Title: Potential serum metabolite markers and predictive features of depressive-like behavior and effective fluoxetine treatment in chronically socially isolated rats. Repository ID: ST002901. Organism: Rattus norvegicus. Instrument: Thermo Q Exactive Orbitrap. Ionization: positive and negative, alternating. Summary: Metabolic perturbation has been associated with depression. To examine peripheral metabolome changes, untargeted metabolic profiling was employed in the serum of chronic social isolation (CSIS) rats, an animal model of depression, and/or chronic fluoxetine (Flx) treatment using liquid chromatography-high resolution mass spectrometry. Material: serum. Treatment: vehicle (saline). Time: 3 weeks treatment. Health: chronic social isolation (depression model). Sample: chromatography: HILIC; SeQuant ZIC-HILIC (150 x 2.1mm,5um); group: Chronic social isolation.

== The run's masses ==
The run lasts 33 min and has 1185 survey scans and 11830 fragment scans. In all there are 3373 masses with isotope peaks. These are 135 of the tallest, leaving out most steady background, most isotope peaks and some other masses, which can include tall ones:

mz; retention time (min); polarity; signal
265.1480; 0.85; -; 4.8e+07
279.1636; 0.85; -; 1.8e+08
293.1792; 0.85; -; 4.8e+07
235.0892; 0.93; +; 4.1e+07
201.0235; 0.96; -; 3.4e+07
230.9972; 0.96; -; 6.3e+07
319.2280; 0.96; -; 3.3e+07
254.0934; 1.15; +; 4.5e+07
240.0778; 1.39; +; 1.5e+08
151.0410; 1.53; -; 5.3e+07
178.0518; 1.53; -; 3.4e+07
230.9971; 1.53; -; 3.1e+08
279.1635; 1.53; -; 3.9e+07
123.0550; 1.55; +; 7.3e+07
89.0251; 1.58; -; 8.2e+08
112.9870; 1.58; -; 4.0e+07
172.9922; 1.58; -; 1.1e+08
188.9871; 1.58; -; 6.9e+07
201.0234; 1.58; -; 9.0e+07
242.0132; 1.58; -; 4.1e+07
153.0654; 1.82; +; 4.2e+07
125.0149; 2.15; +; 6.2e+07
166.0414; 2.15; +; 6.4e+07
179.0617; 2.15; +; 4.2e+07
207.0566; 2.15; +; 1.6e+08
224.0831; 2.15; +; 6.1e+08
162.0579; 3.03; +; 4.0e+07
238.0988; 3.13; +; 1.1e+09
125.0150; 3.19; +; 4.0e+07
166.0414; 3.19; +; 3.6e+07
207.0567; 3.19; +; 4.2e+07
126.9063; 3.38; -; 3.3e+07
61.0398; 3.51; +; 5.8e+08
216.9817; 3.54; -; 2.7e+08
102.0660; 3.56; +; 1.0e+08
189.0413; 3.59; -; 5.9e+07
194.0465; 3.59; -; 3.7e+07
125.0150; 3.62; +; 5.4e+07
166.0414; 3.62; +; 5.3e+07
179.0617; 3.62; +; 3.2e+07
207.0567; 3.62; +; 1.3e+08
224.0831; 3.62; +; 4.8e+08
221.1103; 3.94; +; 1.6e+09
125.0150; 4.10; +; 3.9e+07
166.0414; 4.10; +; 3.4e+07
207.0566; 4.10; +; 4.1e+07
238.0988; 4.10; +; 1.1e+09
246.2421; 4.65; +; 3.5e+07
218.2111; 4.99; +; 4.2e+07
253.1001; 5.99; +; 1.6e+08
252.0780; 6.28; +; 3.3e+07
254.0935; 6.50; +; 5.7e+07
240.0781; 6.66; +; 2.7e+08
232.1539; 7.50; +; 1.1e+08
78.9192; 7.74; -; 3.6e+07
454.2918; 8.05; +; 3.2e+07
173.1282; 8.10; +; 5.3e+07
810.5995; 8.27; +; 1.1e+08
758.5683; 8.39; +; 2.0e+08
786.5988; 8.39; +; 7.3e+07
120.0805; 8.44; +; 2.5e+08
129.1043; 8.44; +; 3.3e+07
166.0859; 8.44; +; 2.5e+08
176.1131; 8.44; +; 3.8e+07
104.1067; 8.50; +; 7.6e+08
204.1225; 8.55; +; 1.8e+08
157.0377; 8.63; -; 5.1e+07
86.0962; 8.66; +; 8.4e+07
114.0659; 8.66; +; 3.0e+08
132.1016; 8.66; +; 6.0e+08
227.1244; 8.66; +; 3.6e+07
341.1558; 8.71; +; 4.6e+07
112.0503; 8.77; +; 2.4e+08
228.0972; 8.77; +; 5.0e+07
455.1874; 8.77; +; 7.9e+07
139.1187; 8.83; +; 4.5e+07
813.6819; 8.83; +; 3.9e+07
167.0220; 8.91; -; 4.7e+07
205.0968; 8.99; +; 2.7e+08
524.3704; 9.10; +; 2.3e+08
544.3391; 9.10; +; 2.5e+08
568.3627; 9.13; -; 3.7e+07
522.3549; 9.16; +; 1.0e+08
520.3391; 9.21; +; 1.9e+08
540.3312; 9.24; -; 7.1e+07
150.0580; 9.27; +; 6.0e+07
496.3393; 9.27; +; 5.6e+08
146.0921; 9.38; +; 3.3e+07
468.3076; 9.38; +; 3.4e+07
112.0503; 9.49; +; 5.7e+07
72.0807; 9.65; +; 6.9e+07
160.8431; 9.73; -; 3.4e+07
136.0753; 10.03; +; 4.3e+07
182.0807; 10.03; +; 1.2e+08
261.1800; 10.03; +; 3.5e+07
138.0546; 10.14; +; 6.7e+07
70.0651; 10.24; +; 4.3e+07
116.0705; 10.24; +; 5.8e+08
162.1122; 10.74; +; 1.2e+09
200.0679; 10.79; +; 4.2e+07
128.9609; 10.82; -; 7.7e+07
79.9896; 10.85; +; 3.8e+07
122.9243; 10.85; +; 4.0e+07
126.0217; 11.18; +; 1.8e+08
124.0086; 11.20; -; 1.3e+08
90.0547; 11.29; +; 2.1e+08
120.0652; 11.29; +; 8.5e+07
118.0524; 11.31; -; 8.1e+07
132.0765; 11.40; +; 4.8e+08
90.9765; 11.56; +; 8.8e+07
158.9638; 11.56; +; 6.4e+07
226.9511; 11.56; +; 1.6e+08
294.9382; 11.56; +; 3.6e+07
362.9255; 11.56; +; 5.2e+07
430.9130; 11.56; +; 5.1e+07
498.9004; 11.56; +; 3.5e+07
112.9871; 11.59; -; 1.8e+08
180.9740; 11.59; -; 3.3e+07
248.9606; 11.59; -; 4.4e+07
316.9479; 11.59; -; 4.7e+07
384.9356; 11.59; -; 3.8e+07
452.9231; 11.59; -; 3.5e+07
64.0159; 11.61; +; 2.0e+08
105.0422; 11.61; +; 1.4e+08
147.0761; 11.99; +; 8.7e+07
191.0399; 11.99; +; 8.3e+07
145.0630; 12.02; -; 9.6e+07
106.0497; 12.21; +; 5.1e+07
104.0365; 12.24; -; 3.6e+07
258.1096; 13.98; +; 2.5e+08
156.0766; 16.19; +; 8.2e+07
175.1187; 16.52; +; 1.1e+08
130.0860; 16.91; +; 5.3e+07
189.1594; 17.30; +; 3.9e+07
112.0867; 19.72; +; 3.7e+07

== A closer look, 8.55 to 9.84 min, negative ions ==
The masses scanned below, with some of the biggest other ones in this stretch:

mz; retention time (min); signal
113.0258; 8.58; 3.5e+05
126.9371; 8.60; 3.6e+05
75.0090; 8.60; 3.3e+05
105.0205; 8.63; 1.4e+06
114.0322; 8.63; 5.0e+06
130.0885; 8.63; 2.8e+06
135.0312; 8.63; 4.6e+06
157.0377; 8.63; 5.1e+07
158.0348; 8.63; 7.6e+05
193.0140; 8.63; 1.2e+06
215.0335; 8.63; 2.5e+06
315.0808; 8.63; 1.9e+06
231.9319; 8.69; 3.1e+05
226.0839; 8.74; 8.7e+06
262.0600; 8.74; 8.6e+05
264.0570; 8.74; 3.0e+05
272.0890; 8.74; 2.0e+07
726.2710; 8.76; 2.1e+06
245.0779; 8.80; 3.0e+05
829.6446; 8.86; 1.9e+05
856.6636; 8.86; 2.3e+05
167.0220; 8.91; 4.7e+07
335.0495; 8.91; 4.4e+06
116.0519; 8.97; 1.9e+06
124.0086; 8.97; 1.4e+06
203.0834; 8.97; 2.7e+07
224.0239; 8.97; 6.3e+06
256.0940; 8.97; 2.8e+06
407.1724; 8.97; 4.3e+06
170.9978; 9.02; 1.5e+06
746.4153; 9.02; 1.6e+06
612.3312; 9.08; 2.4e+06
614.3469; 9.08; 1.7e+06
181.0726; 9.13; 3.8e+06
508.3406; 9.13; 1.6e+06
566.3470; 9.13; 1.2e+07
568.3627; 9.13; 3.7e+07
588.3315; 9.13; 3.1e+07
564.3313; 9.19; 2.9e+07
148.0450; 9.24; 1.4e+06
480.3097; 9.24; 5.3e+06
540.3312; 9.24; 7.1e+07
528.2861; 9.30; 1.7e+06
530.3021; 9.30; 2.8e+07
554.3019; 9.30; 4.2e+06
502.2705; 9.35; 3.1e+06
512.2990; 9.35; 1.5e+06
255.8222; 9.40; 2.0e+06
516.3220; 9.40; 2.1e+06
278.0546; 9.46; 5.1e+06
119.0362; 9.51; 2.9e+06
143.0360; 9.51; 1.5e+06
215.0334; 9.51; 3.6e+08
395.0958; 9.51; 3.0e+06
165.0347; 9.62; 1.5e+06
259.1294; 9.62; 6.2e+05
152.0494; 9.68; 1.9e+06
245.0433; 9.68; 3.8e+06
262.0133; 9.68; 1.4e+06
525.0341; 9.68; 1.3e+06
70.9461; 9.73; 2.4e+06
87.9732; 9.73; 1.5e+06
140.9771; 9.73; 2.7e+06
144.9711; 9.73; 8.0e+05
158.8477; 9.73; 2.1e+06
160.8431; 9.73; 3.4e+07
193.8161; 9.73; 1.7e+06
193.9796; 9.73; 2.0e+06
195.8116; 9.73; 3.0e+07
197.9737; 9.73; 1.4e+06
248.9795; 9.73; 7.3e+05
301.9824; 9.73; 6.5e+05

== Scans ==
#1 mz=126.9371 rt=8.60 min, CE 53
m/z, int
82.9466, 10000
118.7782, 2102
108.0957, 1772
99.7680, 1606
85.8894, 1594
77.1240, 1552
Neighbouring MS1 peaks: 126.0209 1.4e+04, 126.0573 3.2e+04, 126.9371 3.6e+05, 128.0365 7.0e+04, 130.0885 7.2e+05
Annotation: Reads as inorganic or metal-containing ion. This scan alone may not settle the call. Estimated probability 0.78.

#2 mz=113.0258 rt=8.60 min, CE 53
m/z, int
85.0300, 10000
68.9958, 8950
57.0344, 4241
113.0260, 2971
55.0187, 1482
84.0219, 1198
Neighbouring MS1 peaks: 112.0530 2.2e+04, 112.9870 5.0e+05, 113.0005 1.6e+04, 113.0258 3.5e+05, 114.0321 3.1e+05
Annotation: No confident formula. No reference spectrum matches. The spectrum may be mixed.

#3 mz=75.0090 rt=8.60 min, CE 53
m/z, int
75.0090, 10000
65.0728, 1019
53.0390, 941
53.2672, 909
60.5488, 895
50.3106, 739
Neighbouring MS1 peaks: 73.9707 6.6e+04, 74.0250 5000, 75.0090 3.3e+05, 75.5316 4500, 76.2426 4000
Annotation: Composition C2H3O3-; not identified further. This scan alone may not settle the call.

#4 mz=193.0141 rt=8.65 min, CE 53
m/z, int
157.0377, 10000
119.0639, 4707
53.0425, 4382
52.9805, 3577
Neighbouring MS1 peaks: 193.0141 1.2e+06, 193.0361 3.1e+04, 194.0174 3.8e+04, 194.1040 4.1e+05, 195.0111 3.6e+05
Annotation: Ion formula probably C9H5O5-. Some main peaks are unassigned, so the spectrum may be mixed.

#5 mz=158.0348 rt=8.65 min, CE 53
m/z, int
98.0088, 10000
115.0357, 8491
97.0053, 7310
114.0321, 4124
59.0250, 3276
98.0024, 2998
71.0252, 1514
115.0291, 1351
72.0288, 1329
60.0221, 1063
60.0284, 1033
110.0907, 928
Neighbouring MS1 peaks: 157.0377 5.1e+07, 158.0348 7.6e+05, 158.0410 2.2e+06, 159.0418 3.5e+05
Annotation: No confident formula. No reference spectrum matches. The spectrum may be mixed.

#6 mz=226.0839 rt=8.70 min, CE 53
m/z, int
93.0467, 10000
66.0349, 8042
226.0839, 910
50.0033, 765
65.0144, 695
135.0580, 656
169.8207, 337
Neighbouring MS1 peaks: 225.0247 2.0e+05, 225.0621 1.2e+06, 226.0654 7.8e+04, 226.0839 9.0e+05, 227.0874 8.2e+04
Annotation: [M-H]- of C9H13N3O4, probably Deoxycytidine, N=c1ccn(C2CC(O)C(CO)O2)c(O)n1. Estimated probability 0.89. Class: Pyrimidine nucleosides.
Fragment ions:
  226.0839 precursor
  93.0467 C5H5N2-
  66.0349 C4H4N-
  65.0144 C3HN2-
  50.0033 C3N-
Chance of each structure for C9H13N3O4 [M-H]-:
  Deoxycytidine, N=c1ccn(C2CC(O)C(CO)O2)c(O)n1 (89%)
  not listed (11%)

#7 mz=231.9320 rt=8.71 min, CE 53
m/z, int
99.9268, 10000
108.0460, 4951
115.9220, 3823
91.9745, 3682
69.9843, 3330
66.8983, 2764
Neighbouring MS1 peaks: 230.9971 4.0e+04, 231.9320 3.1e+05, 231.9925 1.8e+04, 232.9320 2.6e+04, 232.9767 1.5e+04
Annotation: Reads as inorganic or metal-containing ion. Estimated probability 0.65.

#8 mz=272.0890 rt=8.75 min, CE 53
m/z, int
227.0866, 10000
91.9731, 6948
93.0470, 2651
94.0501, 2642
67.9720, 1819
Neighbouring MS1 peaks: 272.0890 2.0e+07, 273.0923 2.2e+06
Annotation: Comes out with scan 6, and the two masses fit one molecule, C9H13N3O4, as [M-H]- there and [M+HCOO]- here. So this ion is probably C10H14N3O6-.

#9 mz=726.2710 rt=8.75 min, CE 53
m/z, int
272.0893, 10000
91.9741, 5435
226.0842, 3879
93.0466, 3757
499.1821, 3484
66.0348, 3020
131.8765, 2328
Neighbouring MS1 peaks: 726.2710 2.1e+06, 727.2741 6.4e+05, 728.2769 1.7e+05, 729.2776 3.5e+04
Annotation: No confident formula. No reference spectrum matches.

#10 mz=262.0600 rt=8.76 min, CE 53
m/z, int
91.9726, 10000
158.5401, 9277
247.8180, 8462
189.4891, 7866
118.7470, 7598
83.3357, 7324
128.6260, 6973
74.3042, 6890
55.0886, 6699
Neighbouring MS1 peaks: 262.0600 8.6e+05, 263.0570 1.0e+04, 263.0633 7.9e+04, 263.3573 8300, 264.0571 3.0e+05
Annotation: Elutes with scan 6, and the two masses fit one molecule, C9H13N3O4, as [M-H]- there and [M+Cl]- here. The ion is then C9H13ClN3O4-.

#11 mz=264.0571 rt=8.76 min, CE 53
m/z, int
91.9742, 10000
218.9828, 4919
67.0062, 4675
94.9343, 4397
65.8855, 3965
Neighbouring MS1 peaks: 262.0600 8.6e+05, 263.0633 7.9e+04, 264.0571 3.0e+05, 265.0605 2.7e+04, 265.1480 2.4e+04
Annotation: Reads as inorganic or metal-containing ion. Estimated probability 0.65.

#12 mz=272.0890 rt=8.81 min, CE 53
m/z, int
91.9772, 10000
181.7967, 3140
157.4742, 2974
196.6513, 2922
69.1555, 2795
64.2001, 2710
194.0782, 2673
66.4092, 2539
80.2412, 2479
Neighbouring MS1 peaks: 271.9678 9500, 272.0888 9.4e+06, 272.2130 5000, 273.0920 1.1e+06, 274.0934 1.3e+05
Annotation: Comes out with scan 6, and the two masses fit one molecule, C9H13N3O4, as [M-H]- there and [M+HCOO]- here. The ion is then C10H14N3O6-.

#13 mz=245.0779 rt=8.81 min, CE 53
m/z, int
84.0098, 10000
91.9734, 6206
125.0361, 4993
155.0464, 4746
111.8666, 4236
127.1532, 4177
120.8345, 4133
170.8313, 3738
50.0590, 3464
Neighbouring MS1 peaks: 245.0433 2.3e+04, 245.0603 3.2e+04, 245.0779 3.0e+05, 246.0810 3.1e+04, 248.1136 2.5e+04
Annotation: Ion formula probably C9H13N2O6-. This scan alone may not settle the call. Some main peaks are unassigned, so the spectrum may be mixed.

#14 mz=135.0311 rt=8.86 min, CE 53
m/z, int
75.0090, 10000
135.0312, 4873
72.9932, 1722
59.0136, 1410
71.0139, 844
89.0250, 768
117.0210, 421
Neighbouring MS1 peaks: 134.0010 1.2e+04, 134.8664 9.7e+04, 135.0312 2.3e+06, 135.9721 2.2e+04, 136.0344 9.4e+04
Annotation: No confident formula. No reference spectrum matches.

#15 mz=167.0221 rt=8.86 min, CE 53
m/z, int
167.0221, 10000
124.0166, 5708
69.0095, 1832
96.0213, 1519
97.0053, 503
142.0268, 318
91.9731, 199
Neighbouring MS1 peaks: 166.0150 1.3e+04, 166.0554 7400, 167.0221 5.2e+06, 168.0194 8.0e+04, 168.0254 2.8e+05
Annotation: Neutral losses: HNCO to 124.0166. No confident formula. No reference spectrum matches.

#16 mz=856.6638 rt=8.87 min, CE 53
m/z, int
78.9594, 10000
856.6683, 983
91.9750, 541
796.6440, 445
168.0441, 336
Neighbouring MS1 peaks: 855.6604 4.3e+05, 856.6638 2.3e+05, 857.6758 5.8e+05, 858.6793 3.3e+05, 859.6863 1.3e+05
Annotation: Probably SM 42:3;O2, C47H91N2O6P, as [M+HCOO]-. The selected precursor is its M+1 isotope peak. Estimated probability 0.72.

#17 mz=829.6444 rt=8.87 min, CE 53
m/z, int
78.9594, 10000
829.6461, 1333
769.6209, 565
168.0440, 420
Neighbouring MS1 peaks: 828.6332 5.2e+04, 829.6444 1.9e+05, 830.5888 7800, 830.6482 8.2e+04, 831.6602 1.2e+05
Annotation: [M+HCOO]- of SM 40:2;O2, C45H89N2O6P. Estimated probability 0.97.
Fragment ions:
  829.6461 precursor
  168.0440 C4H11NO4P-
  78.9594 O3P-

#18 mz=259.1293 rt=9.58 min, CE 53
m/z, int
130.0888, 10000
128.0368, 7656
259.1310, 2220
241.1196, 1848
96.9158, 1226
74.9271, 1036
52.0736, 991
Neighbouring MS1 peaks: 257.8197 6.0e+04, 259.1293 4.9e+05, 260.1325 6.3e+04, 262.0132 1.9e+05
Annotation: Composition C11H19N2O5-; not identified further. This scan alone may not settle the call.

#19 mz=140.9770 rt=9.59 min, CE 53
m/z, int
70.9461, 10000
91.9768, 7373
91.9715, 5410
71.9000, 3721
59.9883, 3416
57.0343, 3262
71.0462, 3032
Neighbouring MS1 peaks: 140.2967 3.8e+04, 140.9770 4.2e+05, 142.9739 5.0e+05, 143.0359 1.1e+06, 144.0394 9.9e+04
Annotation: Reads as inorganic or metal-containing ion. Estimated probability 0.80.

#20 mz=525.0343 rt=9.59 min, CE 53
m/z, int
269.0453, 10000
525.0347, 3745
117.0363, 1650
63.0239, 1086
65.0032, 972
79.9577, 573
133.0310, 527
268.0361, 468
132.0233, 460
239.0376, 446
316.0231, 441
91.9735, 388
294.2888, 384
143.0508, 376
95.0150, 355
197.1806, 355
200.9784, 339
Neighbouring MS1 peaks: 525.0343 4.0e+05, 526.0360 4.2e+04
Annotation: Ion formula probably C21H17O14S-.

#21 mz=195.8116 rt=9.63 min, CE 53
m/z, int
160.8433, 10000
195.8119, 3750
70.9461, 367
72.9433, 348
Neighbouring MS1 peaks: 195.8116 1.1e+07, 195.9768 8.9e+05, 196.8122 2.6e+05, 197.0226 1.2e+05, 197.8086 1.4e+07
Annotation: Reads as inorganic or metal-containing ion. Estimated probability 0.80.

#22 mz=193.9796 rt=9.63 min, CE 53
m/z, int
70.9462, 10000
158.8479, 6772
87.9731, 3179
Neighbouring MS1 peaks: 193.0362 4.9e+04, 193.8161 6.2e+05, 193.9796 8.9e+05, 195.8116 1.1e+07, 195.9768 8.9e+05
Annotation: Reads as inorganic or metal-containing ion. Estimated probability 0.80.

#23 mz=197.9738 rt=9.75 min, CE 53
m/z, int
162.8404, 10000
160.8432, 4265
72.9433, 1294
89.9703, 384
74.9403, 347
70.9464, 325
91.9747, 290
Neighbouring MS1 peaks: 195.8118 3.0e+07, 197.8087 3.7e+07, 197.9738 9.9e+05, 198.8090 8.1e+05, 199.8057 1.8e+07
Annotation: Reads as inorganic or metal-containing ion. Estimated probability 0.80. The spectrum may be mixed.

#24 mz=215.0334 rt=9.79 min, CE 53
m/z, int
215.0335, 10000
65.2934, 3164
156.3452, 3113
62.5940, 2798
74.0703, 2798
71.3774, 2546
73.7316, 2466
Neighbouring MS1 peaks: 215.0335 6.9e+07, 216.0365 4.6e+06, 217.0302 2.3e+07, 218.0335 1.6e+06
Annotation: Ion formula probably C7H8ClN4O2-. This ion alone may not settle the call. Some main peaks are unassigned, so the spectrum may be mixed.

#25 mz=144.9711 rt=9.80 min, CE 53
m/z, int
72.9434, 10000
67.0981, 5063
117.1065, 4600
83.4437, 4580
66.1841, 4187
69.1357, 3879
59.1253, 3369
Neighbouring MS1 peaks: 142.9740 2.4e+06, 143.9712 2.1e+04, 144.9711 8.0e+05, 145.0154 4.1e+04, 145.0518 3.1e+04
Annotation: Reads as inorganic or metal-containing ion. This scan alone may not settle the call. Estimated probability 0.78.

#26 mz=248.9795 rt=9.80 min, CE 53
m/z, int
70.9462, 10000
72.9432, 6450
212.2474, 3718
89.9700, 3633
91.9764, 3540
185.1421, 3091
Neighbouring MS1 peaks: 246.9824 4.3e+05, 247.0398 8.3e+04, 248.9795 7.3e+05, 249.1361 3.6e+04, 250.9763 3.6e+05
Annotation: Reads as inorganic or metal-containing ion. Estimated probability 0.80.

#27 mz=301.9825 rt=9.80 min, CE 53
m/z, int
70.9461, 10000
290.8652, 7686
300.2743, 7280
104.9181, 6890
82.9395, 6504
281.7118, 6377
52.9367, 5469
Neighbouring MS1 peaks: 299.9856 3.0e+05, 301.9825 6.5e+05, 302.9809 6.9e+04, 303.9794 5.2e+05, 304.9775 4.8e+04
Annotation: Reads as inorganic or metal-containing ion. Estimated probability 0.65.

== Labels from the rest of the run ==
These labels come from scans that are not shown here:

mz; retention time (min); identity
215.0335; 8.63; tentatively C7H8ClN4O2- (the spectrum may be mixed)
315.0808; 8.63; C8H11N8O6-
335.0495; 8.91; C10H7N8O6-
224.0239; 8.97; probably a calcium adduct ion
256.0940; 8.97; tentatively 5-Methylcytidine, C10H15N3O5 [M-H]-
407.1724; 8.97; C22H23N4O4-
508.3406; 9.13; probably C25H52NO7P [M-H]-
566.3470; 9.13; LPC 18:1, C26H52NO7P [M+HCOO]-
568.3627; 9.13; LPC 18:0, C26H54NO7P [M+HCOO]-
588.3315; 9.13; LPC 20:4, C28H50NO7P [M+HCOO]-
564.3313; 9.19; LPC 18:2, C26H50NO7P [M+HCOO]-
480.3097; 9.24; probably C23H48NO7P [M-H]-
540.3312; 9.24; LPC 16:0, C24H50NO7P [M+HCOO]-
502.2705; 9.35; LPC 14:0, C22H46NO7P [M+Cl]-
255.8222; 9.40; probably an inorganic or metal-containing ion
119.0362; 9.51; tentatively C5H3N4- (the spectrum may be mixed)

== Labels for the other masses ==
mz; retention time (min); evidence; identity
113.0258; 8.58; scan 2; unknown
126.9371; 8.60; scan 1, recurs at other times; probably an inorganic or metal-containing ion (perhaps background, or a peak's tail)
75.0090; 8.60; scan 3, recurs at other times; probably C2H3O3- (perhaps background, or a peak's tail)
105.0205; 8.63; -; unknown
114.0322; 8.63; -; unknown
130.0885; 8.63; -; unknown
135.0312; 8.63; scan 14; unknown
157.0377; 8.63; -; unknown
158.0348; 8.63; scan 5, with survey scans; probably an isotope peak of 157.0377
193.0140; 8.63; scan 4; tentatively C9H5O5- (the spectrum may be mixed)
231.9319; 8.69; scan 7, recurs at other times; probably an inorganic or metal-containing ion (perhaps background, or a peak's tail)
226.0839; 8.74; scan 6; likely Deoxycytidine, C9H13N3O4 [M-H]-
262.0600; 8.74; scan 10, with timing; probably [M+Cl]- of the molecule that gives 226.0839 (likely Deoxycytidine)
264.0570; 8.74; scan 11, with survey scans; probably an isotope peak of 262.0600
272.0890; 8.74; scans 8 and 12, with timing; probably [M+HCOO]- of the molecule that gives 226.0839 (likely Deoxycytidine)
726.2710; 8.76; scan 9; unknown
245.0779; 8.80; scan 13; tentatively C9H13N2O6- (the spectrum may be mixed)
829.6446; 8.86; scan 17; SM 40:2;O2, C45H89N2O6P [M+HCOO]-
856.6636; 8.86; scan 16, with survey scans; probably an isotope peak of 855.6606
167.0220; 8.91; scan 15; unknown
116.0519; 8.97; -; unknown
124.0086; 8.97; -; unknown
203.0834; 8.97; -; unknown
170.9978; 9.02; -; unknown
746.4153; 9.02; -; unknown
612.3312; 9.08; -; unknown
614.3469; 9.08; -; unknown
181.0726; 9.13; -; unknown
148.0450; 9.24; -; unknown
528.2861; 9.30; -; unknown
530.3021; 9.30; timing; probably [M+Cl]- of the molecule that gives 540.3312 (LPC 16:0)
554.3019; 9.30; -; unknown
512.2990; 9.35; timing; probably [M+HCOO]- of the molecule that gives 502.2705 (LPC 14:0)
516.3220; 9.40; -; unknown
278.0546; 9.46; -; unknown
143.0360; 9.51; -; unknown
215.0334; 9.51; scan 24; tentatively C7H8ClN4O2- (the spectrum may be mixed)
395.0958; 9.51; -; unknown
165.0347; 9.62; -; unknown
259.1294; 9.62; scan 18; probably C11H19N2O5-
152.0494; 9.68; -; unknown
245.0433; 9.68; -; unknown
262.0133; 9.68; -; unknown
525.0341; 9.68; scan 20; tentatively C21H17O14S-
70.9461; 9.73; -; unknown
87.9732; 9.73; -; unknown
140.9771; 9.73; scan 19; probably an inorganic or metal-containing ion
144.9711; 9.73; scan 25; probably an inorganic or metal-containing ion
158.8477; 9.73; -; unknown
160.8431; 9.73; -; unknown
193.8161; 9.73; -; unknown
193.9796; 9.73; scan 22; probably an inorganic or metal-containing ion
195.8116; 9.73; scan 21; probably an inorganic or metal-containing ion
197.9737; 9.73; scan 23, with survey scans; probably an isotope peak of 195.9768
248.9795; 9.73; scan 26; probably an inorganic or metal-containing ion
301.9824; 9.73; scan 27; probably an inorganic or metal-containing ion

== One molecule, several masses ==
- At 8.74 min, 3 masses probably come from one molecule, likely Deoxycytidine (C9H13N3O4): 226.0839 [M-H]-, 272.0890 [M+HCOO]- and 262.0600 [M+Cl]-.
- At 9.24 min, 2 masses probably come from one molecule, LPC 16:0 (C24H50NO7P): 540.3312 [M+HCOO]- and 530.3021 [M+Cl]-.
- At 9.35 min, 2 masses probably come from one molecule, LPC 14:0 (C22H46NO7P): 502.2705 [M+Cl]- and 512.2990 [M+HCOO]-.